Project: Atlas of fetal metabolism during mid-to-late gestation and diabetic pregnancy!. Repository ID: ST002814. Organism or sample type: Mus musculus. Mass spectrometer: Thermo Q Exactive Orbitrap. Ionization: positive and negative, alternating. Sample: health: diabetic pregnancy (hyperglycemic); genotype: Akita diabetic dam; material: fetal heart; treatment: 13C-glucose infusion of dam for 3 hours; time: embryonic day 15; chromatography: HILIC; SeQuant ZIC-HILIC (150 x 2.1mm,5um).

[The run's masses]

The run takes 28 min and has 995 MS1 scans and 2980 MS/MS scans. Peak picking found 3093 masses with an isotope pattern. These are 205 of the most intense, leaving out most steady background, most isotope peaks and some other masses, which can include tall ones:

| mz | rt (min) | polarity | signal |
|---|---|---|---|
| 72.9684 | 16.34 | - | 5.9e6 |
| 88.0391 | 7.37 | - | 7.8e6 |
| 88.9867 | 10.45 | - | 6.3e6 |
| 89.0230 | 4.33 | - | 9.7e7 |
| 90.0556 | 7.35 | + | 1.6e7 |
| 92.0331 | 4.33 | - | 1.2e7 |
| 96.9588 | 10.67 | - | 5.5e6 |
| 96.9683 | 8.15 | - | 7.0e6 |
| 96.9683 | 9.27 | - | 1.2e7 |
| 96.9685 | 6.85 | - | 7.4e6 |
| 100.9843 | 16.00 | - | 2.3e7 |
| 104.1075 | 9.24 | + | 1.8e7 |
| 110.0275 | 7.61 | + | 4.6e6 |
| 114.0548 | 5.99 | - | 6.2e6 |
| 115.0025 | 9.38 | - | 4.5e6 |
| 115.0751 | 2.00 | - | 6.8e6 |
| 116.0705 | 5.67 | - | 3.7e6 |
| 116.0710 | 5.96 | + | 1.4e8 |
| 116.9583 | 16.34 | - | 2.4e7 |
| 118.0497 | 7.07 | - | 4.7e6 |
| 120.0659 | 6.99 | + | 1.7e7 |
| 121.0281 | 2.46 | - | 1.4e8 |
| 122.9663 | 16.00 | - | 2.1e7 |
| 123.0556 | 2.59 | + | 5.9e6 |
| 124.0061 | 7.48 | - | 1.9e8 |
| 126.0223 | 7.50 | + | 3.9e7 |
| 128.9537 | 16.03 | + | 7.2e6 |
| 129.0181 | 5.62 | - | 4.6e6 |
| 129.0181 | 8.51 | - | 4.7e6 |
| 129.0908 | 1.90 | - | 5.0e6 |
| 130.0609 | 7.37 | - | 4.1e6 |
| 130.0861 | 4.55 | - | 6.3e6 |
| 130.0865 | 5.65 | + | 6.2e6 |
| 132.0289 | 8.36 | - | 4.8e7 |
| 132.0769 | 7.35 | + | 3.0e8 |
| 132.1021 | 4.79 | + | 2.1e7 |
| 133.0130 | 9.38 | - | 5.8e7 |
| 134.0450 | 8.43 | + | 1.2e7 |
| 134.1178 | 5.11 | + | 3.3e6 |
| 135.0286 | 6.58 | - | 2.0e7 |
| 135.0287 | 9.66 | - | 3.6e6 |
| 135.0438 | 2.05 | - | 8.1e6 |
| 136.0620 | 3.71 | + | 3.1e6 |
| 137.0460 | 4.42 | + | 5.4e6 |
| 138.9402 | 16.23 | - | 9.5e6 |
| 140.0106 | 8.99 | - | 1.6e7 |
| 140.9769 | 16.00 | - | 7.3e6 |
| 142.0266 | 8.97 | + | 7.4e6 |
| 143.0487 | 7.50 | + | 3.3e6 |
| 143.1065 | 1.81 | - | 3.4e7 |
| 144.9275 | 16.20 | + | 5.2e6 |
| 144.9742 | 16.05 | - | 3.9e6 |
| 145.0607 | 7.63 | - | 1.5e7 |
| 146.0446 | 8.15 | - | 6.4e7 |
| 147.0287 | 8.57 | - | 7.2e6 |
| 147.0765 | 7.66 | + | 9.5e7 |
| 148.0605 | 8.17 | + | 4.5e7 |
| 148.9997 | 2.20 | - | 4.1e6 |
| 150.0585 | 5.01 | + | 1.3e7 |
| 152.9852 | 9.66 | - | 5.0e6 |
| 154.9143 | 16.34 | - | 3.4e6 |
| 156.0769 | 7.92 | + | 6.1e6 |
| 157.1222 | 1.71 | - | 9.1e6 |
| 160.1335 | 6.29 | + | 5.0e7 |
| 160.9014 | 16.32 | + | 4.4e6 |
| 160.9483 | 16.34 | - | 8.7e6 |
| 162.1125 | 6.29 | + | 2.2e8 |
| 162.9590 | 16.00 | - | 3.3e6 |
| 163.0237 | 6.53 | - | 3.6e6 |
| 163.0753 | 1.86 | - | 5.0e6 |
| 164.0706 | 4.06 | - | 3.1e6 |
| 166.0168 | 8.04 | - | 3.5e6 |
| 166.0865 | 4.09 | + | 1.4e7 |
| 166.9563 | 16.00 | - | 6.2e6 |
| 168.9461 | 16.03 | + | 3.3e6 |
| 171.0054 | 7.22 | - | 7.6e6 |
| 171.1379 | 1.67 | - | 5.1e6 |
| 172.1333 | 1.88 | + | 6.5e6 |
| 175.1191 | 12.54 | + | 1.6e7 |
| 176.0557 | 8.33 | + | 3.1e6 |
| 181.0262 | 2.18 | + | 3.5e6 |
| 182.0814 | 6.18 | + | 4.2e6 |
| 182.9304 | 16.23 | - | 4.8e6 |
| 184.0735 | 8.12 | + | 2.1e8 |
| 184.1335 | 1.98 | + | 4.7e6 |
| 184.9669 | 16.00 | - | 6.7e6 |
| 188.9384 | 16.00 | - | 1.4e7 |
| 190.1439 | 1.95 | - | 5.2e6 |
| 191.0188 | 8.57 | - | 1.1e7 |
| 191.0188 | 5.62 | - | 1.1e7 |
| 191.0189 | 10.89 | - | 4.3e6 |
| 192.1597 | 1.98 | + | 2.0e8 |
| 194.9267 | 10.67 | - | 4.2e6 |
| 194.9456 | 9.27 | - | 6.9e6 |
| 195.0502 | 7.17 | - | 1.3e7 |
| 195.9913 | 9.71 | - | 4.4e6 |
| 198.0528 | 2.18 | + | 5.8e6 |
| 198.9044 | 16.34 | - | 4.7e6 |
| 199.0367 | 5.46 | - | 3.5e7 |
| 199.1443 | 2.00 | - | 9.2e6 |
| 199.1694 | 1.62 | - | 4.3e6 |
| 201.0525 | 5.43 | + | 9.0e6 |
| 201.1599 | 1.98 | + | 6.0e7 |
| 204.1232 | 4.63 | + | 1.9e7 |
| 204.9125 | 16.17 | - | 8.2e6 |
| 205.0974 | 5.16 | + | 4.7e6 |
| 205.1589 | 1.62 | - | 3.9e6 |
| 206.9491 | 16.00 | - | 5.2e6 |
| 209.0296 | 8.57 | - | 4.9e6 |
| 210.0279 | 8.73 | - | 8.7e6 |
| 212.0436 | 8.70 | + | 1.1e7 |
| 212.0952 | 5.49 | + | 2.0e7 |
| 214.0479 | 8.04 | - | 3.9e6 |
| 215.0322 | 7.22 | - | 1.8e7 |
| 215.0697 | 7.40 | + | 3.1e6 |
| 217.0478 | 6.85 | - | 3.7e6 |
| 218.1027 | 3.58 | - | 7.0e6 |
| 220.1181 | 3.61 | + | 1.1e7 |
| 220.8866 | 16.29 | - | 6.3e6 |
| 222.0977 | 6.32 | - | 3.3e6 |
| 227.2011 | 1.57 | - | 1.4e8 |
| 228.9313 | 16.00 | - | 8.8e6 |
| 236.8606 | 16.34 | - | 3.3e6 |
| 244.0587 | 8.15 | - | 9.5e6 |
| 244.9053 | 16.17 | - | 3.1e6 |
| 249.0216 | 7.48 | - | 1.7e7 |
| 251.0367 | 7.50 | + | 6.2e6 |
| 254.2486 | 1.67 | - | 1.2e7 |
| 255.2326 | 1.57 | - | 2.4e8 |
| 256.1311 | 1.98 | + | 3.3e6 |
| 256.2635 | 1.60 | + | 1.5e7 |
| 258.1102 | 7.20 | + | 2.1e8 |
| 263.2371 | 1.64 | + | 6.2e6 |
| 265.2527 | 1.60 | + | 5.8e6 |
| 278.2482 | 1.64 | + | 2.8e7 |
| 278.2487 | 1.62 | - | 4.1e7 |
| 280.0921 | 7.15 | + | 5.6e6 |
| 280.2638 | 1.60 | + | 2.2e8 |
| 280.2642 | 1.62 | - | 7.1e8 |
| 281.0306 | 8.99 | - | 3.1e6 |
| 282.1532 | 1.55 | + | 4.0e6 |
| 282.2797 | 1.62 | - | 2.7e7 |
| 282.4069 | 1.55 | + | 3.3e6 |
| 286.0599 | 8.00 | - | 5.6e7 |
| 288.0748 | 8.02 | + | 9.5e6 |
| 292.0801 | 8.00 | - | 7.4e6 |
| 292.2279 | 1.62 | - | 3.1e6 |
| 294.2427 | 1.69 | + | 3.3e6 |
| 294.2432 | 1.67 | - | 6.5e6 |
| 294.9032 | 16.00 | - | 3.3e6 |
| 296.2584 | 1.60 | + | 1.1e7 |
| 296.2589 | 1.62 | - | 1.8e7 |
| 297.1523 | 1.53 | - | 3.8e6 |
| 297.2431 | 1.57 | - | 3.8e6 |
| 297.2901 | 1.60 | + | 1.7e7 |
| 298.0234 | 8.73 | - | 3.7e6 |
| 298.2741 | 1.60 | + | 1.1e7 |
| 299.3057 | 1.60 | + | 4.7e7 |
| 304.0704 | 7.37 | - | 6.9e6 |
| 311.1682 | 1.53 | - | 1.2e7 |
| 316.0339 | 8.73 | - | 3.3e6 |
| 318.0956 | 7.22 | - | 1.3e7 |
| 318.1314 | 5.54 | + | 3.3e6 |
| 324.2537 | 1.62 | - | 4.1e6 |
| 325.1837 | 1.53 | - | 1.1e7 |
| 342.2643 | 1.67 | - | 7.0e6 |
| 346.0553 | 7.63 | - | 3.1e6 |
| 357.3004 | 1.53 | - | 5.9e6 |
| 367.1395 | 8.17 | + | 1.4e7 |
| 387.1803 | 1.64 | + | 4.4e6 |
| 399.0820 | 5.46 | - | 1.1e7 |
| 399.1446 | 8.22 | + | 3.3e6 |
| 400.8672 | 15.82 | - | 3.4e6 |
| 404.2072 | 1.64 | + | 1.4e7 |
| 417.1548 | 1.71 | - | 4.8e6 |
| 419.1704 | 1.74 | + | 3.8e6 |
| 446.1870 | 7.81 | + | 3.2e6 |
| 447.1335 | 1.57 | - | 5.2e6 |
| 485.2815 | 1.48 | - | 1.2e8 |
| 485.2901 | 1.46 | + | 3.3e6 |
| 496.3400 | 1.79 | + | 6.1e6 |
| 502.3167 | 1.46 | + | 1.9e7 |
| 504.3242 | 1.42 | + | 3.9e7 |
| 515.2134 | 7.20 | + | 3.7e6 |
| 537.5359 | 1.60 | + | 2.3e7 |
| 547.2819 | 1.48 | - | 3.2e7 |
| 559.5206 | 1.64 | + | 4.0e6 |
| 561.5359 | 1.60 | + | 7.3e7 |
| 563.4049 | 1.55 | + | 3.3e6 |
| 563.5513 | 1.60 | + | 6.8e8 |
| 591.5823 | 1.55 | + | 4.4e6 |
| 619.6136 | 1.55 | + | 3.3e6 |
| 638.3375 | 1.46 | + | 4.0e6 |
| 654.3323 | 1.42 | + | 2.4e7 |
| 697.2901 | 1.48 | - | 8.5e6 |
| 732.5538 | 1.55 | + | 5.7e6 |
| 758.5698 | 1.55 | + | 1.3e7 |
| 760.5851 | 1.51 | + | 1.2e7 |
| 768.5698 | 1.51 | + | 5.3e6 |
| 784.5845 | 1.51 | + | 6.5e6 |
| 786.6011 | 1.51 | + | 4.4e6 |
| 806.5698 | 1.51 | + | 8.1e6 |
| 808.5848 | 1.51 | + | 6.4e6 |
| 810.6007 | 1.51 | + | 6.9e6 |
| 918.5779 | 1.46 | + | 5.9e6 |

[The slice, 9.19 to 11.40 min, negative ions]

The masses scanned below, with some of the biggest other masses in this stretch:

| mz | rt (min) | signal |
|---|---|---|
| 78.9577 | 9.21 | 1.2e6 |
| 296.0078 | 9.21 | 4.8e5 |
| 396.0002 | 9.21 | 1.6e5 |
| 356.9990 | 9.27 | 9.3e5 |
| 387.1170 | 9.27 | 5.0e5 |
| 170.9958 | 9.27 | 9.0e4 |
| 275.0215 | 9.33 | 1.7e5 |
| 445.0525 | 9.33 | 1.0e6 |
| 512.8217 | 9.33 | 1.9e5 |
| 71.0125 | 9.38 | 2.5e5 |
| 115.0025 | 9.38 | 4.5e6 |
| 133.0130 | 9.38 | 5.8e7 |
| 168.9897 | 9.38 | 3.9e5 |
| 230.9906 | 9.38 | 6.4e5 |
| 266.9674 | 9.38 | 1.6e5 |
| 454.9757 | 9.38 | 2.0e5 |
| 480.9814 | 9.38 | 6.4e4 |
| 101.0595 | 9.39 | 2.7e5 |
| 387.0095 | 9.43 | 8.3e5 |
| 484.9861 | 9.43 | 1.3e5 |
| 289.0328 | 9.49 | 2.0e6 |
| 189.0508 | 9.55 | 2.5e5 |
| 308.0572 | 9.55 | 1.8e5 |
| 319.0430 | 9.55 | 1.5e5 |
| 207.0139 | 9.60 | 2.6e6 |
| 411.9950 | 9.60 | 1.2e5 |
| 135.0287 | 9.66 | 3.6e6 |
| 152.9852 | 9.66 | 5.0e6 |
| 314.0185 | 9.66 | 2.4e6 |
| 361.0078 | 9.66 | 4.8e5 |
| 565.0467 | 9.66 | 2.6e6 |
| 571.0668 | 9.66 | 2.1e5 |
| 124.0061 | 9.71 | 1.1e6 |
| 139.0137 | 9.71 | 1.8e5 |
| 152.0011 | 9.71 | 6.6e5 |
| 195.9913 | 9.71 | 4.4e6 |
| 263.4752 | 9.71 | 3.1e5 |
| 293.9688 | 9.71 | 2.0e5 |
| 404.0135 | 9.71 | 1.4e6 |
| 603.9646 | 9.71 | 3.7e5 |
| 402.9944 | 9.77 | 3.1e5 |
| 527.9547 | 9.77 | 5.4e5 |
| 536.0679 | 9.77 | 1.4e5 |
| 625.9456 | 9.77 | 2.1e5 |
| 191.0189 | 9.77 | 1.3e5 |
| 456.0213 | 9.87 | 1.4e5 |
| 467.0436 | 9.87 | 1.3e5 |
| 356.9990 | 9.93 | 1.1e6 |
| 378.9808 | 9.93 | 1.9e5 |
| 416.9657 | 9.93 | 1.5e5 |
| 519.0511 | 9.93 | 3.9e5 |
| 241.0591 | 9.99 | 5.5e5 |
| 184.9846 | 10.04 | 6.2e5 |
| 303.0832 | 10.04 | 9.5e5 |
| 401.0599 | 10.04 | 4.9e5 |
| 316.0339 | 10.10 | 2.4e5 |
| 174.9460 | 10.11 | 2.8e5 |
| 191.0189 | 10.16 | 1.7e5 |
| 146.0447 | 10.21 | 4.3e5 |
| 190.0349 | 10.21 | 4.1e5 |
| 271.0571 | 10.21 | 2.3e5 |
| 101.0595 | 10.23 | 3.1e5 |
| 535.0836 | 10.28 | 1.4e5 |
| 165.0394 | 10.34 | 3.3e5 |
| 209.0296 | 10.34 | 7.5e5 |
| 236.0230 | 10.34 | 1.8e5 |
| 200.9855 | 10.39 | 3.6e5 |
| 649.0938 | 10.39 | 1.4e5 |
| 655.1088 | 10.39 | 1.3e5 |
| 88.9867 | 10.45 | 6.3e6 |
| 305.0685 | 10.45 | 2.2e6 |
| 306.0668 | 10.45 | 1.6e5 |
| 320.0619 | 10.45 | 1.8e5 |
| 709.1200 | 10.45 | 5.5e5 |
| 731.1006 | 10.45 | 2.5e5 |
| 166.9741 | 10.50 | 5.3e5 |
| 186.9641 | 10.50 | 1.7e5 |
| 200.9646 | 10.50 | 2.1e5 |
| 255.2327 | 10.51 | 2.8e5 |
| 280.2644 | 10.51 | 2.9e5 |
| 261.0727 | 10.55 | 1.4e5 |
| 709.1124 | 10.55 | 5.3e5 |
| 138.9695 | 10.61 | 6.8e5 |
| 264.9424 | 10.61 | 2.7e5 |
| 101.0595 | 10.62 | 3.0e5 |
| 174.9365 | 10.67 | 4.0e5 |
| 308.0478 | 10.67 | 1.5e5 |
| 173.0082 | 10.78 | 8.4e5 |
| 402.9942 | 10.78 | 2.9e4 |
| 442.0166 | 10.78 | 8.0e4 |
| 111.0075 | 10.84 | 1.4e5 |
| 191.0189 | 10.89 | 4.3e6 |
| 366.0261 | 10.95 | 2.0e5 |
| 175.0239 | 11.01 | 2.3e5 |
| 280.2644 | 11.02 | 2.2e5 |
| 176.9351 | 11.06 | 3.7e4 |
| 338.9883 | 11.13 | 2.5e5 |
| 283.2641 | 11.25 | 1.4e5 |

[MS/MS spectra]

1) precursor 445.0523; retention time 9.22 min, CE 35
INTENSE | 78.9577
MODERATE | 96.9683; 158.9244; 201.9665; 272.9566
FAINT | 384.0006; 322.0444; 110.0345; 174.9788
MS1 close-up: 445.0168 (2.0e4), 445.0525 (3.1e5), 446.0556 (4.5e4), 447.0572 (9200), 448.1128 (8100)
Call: Assigned ions: 384.0006 C9H12N3O10P2-, 201.9665 C4HN3O5P-. Likely Cdp-ethanolamine, NCCOP(=O)(O)OP(=O)(O)OCC1OC(n2ccc(N)nc2=O)C(O)C1O (C11H20N4O11P2, [M-H]-).

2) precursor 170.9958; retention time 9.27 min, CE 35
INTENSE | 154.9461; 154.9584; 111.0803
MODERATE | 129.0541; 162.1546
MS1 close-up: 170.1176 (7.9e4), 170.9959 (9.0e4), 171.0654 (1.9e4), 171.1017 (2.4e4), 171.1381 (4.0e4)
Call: Reads as inorganic or metal-containing ion. A better scan would help confirm this. The spectrum may be mixed.

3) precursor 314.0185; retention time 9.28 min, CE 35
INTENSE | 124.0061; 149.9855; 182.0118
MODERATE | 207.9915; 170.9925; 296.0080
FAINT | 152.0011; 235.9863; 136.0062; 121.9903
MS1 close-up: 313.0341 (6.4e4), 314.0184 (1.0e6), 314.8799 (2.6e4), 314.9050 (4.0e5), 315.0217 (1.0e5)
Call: Neutral losses: H2O to 296.0080. Ion formula C8H12NO10S-; adduct and structure open. A better scan would help confirm this.

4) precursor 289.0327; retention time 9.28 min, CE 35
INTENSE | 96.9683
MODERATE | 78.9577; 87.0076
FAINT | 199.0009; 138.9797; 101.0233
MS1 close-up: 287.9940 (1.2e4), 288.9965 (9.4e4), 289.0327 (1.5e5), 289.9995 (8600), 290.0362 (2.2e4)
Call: Ion formula C7H14O10P-; adduct and structure open. A better scan would help confirm this.

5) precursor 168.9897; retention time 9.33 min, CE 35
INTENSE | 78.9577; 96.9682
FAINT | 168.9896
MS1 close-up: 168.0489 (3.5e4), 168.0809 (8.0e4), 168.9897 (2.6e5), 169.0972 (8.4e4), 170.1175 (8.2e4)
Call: Ion formula C3H6O6P-; adduct and structure open.

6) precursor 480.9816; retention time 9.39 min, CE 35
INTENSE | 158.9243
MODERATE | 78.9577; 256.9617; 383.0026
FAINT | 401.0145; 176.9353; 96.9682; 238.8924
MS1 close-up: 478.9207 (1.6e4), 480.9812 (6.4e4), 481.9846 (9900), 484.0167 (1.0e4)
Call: Tentatively TTP, Cc1cn(C2CC(O)C(COP(=O)(O)OP(=O)(O)OP(=O)(O)O)O2)c(=O)[nH]c1=O (C10H17N2O14P3, [M-H]-). Much of the strong signal is not assigned to this ion.

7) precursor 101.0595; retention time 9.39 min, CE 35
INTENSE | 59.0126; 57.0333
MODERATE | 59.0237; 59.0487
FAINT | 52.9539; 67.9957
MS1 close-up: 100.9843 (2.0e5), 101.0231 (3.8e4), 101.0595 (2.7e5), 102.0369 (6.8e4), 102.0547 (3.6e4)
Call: Neutral losses: C2H2O to 59.0487, C3H6 to 59.0126. Formula: undetermined. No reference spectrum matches.

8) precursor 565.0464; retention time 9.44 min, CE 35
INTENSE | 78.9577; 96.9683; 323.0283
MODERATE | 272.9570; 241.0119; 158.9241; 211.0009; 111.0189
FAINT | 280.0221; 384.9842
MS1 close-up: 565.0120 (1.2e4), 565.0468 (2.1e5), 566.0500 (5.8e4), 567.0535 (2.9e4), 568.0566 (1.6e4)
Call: Ion formula C15H23N2O17P2-; adduct and structure open. A better scan would help confirm this.

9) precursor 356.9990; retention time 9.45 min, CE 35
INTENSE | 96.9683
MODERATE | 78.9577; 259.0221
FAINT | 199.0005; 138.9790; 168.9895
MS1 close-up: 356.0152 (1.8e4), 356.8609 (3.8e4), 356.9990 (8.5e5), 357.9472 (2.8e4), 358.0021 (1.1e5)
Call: Neutral losses: H3PO4 to 259.0221. Ion formula C6H15O13P2-; adduct and structure open. Another ion of the same compound would help confirm this.

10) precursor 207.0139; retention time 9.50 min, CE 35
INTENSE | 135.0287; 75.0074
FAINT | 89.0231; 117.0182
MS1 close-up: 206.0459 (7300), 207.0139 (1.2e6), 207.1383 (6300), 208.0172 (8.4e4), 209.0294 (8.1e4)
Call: Best ion formula, uncertain: C6H7O8-. A better scan would help confirm this.

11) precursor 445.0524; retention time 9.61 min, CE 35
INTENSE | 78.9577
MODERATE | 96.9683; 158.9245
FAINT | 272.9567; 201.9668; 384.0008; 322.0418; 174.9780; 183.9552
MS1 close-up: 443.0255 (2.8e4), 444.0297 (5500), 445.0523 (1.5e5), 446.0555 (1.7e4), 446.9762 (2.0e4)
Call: Likely Cdp-ethanolamine, NCCOP(=O)(O)OP(=O)(O)OCC1OC(n2ccc(N)nc2=O)C(O)C1O (C11H20N4O11P2, [M-H]-).

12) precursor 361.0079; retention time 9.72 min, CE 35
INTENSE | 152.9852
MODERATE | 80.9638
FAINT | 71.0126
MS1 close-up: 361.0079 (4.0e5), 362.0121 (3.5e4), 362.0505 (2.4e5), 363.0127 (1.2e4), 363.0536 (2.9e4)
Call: Reads as inorganic or metal-containing ion.

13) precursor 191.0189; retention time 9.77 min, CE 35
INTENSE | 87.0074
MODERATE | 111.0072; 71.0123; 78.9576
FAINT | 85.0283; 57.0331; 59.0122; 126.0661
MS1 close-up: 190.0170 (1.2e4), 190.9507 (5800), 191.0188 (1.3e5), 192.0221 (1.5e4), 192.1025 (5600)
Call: Tentatively Citric acid, O=C(O)CC(O)(CC(=O)O)C(=O)O (C6H8O7, [M-H]-).

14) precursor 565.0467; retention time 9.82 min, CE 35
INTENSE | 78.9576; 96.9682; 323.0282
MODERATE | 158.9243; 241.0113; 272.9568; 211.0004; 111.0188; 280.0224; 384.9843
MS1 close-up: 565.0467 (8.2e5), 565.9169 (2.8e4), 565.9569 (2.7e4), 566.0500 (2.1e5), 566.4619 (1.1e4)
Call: Neutral losses: C6H12O6 to 384.9843. Ion formula C15H23N2O17P2-; adduct and structure open.

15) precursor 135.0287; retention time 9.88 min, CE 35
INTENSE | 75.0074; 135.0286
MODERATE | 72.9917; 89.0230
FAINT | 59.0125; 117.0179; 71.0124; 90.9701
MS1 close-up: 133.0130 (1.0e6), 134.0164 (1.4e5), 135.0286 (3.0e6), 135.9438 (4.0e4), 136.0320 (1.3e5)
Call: Neutral losses: CH2O2 to 89.0230, C2H4O2 to 75.0074. Formula: undetermined. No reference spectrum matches.

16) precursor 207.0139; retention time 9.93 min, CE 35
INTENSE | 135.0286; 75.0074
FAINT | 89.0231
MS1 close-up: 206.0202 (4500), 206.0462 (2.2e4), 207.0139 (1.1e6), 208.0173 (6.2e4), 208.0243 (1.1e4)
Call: Best ion formula, uncertain: C6H7O8-. A better scan would help confirm this.

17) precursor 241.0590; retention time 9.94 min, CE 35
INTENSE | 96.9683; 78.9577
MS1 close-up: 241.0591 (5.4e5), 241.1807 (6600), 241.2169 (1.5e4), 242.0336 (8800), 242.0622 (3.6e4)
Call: Ion C6H14N2O6P-, likely [M-H]- of C6H15N2O6P; structure open.

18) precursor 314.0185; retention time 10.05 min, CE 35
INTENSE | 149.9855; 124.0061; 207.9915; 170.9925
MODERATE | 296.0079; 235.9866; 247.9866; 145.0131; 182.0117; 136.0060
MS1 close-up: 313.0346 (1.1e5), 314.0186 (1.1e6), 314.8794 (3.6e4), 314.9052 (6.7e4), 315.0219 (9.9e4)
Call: Neutral losses: H2O to 296.0079. Best ion formula, uncertain: C8H12NO10S-. Another ion of the same compound would help confirm this.

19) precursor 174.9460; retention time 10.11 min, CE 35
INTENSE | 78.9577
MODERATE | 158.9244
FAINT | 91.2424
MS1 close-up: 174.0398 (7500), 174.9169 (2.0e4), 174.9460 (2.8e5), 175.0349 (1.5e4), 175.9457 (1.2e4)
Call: Reads as inorganic or metal-containing ion. A better scan would help confirm this.

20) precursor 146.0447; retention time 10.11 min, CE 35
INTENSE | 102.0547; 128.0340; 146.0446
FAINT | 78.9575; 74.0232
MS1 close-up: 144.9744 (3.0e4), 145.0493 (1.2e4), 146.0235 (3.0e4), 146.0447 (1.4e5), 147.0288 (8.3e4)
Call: Neutral losses: H2O to 128.0340, CO2 to 102.0547. Formula: undetermined. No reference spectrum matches.

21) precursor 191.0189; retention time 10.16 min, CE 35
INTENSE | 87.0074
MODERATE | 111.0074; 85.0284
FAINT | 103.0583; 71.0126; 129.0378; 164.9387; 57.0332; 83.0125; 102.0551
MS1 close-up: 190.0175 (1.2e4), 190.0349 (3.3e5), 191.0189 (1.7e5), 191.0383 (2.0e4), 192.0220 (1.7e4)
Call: Ion C6H7O7-, likely [M-H]- of C6H8O7; structure open.

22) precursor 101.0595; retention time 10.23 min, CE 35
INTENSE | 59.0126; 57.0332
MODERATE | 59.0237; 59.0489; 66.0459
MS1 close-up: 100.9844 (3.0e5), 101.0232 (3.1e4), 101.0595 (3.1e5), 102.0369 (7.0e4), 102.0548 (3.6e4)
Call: Neutral losses: C3H6 to 59.0126. Formula: undetermined. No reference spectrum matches. The spectrum may be mixed.

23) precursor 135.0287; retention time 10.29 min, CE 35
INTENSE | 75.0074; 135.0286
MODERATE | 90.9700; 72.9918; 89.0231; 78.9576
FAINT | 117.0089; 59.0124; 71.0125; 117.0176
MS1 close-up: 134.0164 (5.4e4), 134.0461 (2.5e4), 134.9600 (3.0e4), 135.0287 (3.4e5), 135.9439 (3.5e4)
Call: Neutral losses: CH2O2 to 89.0231, C2H4O2 to 75.0074. Formula: undetermined. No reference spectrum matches.

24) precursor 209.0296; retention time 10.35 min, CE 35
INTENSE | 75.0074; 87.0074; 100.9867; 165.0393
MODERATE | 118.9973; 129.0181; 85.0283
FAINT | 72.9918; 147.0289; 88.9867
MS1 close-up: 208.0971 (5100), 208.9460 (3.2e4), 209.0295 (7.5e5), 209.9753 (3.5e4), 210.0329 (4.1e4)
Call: Neutral losses: CO2 to 165.0393. Ion C6H9O8-, likely [M-H]- of C6H10O8; structure open.

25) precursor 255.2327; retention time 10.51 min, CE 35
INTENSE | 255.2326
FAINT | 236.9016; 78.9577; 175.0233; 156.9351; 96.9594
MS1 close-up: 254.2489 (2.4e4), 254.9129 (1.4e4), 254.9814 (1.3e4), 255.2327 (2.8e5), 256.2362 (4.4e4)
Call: Ion formula C16H31O2-; adduct and structure open.

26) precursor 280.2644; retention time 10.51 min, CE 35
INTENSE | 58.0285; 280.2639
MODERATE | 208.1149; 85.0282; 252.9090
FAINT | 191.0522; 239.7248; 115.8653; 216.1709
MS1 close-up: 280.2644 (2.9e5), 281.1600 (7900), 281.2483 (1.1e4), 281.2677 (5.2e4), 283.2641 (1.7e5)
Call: Ion C18H34NO-, likely [M-H]- of C18H35NO; structure open.

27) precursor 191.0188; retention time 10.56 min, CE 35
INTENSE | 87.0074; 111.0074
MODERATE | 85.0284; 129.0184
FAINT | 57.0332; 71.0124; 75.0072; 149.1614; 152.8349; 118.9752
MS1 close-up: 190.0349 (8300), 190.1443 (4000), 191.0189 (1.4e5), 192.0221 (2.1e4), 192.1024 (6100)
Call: Ion formula C6H7O7-; adduct and structure open. A better scan would help confirm this.

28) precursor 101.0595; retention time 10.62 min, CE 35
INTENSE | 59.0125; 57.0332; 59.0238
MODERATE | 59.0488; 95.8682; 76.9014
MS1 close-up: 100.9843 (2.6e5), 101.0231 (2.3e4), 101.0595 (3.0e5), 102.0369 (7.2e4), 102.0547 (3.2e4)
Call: Neutral losses: C3H6 to 59.0125. Formula: undetermined. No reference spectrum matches. The spectrum may be mixed.

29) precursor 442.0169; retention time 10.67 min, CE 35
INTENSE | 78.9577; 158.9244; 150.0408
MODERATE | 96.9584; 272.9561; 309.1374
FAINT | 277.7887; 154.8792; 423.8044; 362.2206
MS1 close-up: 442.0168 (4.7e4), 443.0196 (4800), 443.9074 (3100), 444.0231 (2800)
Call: Likely Guanosine diphosphate, Nc1nc(=O)c2ncn(C3OC(COP(=O)(O)OP(=O)(O)O)C(O)C3O)c2[nH]1 (C10H15N5O11P2, [M-H]-).

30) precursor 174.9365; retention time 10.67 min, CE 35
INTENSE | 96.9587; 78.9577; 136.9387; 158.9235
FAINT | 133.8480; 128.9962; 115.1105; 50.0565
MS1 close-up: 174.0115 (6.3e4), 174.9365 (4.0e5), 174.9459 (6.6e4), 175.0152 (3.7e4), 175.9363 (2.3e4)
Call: Reads as inorganic or metal-containing ion.

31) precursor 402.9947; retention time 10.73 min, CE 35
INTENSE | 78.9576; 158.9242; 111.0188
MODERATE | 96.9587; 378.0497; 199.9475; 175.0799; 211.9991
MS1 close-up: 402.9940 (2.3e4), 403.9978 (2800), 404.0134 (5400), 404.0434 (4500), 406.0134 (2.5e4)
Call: Ion formula C9H13N2O12P2-; adduct and structure open.

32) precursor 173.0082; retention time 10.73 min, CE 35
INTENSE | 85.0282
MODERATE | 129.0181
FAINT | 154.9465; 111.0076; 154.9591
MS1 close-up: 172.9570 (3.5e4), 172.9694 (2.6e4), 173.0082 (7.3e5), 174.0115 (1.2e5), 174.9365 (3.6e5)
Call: Neutral losses: CO2 to 129.0181. Best ion formula, uncertain: C6H5O6-. A better scan would help confirm this.

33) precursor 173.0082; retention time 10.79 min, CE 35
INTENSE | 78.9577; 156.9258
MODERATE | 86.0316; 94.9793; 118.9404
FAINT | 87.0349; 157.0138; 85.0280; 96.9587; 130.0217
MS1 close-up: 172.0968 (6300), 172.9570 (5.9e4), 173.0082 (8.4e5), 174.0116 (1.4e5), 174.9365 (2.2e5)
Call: Best ion formula, uncertain: C6H5O6-. A better scan would help confirm this. Much of the strong signal is not assigned to this ion.

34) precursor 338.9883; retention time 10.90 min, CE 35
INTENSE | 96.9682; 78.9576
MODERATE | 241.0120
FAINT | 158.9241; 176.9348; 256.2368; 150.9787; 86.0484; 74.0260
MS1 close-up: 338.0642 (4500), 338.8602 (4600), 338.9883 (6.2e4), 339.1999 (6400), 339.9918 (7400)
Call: Neutral losses: H3PO4 to 241.0120. Ion formula C6H13O12P2-; adduct and structure open. A better scan would help confirm this.

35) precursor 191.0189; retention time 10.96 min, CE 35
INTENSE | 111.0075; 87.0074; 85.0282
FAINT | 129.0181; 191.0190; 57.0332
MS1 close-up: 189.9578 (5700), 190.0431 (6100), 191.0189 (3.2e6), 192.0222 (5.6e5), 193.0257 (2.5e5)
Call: Best ion formula, uncertain: C6H7O7-. Another ion of the same compound would help confirm this.

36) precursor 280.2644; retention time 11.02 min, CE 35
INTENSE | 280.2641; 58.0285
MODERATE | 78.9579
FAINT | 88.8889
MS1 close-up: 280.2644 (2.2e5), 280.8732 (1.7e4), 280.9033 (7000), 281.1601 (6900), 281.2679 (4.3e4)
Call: Best ion formula, uncertain: C18H34NO-.

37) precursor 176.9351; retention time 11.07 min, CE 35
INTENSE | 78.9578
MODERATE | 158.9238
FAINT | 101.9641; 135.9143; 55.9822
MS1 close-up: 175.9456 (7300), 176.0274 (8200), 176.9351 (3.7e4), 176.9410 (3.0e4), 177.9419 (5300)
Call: Reads as inorganic or metal-containing ion. The spectrum may be mixed.

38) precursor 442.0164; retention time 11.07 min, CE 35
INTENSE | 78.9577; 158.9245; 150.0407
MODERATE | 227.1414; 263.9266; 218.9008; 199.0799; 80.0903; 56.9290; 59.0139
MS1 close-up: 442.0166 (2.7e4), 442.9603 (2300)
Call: Likely Guanosine diphosphate, Nc1nc(=O)c2ncn(C3OC(COP(=O)(O)OP(=O)(O)O)C(O)C3O)c2[nH]1 (C10H15N5O11P2, [M-H]-).

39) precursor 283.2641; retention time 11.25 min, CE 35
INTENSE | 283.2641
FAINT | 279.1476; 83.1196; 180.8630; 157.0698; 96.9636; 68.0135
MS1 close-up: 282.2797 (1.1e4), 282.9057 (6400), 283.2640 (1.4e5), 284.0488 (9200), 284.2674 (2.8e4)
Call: Best ion formula, uncertain: C18H35O2-.

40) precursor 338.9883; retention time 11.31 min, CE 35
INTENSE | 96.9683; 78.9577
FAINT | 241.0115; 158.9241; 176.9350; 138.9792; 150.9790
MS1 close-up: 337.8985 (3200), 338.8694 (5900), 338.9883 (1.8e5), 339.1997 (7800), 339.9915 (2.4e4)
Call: Ion formula C6H13O12P2-; adduct and structure open. A better scan would help confirm this.

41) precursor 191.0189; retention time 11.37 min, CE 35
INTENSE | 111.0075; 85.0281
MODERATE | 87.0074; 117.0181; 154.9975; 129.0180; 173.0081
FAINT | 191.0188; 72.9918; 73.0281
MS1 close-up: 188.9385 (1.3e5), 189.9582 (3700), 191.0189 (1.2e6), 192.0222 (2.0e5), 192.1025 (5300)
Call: Neutral losses: H2O to 173.0081, 2 H2O to 154.9975, C2H2O3 to 117.0181. Best ion formula, uncertain: C6H7O7-. This spectrum alone may not be enough to confirm it.

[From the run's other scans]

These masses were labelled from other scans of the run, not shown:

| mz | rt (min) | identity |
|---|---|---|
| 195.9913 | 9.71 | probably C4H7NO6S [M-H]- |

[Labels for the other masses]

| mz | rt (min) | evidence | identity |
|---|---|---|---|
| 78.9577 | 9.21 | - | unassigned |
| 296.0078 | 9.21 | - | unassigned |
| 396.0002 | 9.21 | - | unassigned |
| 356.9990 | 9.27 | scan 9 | probably C6H15O13P2- |
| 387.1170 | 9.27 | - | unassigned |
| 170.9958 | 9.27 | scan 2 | probably an inorganic or metal-containing ion |
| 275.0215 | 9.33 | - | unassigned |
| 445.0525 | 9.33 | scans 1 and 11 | likely Cdp-ethanolamine, C11H20N4O11P2 [M-H]- |
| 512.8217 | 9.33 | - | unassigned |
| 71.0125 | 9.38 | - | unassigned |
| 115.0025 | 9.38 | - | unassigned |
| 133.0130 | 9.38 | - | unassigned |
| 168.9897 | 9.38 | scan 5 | probably C3H6O6P- |
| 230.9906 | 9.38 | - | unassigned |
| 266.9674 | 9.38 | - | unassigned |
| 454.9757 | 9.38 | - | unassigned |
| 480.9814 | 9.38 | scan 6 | tentatively TTP, C10H17N2O14P3 [M-H]- (the spectrum may be mixed) |
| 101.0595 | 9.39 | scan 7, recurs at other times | unassigned (perhaps background, or a peak's tail) |
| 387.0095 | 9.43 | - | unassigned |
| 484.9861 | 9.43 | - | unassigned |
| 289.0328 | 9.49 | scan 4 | probably C7H14O10P- |
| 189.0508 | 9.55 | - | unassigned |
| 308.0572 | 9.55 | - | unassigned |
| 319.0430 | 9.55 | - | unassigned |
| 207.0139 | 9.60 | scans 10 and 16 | tentatively C6H7O8- |
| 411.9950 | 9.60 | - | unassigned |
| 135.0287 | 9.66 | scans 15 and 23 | unassigned |
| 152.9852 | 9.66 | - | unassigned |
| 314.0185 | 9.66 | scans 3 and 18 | probably C8H12NO10S- |
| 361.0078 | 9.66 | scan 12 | probably an inorganic or metal-containing ion |
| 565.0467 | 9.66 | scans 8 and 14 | probably C15H23N2O17P2- |
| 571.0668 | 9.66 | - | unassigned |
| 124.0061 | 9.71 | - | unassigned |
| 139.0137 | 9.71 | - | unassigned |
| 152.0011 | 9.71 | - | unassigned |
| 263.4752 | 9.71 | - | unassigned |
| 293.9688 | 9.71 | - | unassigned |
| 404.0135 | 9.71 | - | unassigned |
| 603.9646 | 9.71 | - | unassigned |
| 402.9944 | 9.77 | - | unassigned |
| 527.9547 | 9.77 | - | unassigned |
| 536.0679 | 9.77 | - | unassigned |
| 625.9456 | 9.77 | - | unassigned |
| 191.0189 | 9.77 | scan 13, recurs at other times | tentatively Citric acid, C6H8O7 [M-H]- (perhaps background, or a peak's tail) |
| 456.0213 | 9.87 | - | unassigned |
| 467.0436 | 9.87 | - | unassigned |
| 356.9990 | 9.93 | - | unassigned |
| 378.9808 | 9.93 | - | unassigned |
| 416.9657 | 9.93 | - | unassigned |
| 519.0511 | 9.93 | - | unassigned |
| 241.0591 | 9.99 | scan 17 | probably C6H15N2O6P [M-H]- |
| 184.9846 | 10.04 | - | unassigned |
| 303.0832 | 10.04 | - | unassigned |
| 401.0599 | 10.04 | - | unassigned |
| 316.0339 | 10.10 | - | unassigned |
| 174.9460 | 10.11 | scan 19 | probably an inorganic or metal-containing ion |
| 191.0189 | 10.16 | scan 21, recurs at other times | probably C6H8O7 [M-H]- (perhaps background, or a peak's tail) |
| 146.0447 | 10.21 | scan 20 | unassigned |
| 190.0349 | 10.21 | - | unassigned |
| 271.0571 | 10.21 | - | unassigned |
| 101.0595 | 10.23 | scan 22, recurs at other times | unassigned (perhaps background, or a peak's tail) |
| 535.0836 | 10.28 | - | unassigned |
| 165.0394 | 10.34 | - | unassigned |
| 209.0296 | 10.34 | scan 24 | probably C6H10O8 [M-H]- |
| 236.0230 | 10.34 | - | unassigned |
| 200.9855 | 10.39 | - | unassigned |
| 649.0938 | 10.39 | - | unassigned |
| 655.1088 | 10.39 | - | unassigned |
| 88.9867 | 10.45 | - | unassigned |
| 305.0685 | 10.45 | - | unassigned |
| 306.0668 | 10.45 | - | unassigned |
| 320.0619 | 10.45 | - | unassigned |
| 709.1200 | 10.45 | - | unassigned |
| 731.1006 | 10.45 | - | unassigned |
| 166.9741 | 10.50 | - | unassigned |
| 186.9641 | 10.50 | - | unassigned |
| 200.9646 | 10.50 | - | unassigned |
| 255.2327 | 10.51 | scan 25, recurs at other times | probably C16H31O2- (perhaps background, or a peak's tail) |
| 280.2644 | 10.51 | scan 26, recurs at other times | probably C18H35NO [M-H]- (perhaps background, or a peak's tail) |
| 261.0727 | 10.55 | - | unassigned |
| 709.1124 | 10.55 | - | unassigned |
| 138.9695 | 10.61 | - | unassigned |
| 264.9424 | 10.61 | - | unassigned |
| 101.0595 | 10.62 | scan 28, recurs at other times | unassigned (perhaps background, or a peak's tail) |
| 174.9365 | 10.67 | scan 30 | probably an inorganic or metal-containing ion |
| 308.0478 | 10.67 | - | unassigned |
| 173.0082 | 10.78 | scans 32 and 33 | tentatively C6H5O6- |
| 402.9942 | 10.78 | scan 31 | probably C9H13N2O12P2- |
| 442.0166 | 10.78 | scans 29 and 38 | likely Guanosine diphosphate, C10H15N5O11P2 [M-H]- |
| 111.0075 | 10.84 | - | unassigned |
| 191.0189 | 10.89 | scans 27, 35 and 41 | probably C6H7O7- |
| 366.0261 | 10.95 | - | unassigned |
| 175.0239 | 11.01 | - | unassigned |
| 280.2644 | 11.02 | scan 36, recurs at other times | tentatively C18H34NO- (perhaps background, or a peak's tail) |
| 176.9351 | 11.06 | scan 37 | probably an inorganic or metal-containing ion |
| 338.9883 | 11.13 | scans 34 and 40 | probably C6H13O12P2- |
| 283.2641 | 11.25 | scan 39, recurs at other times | tentatively C18H35O2- (perhaps background, or a peak's tail) |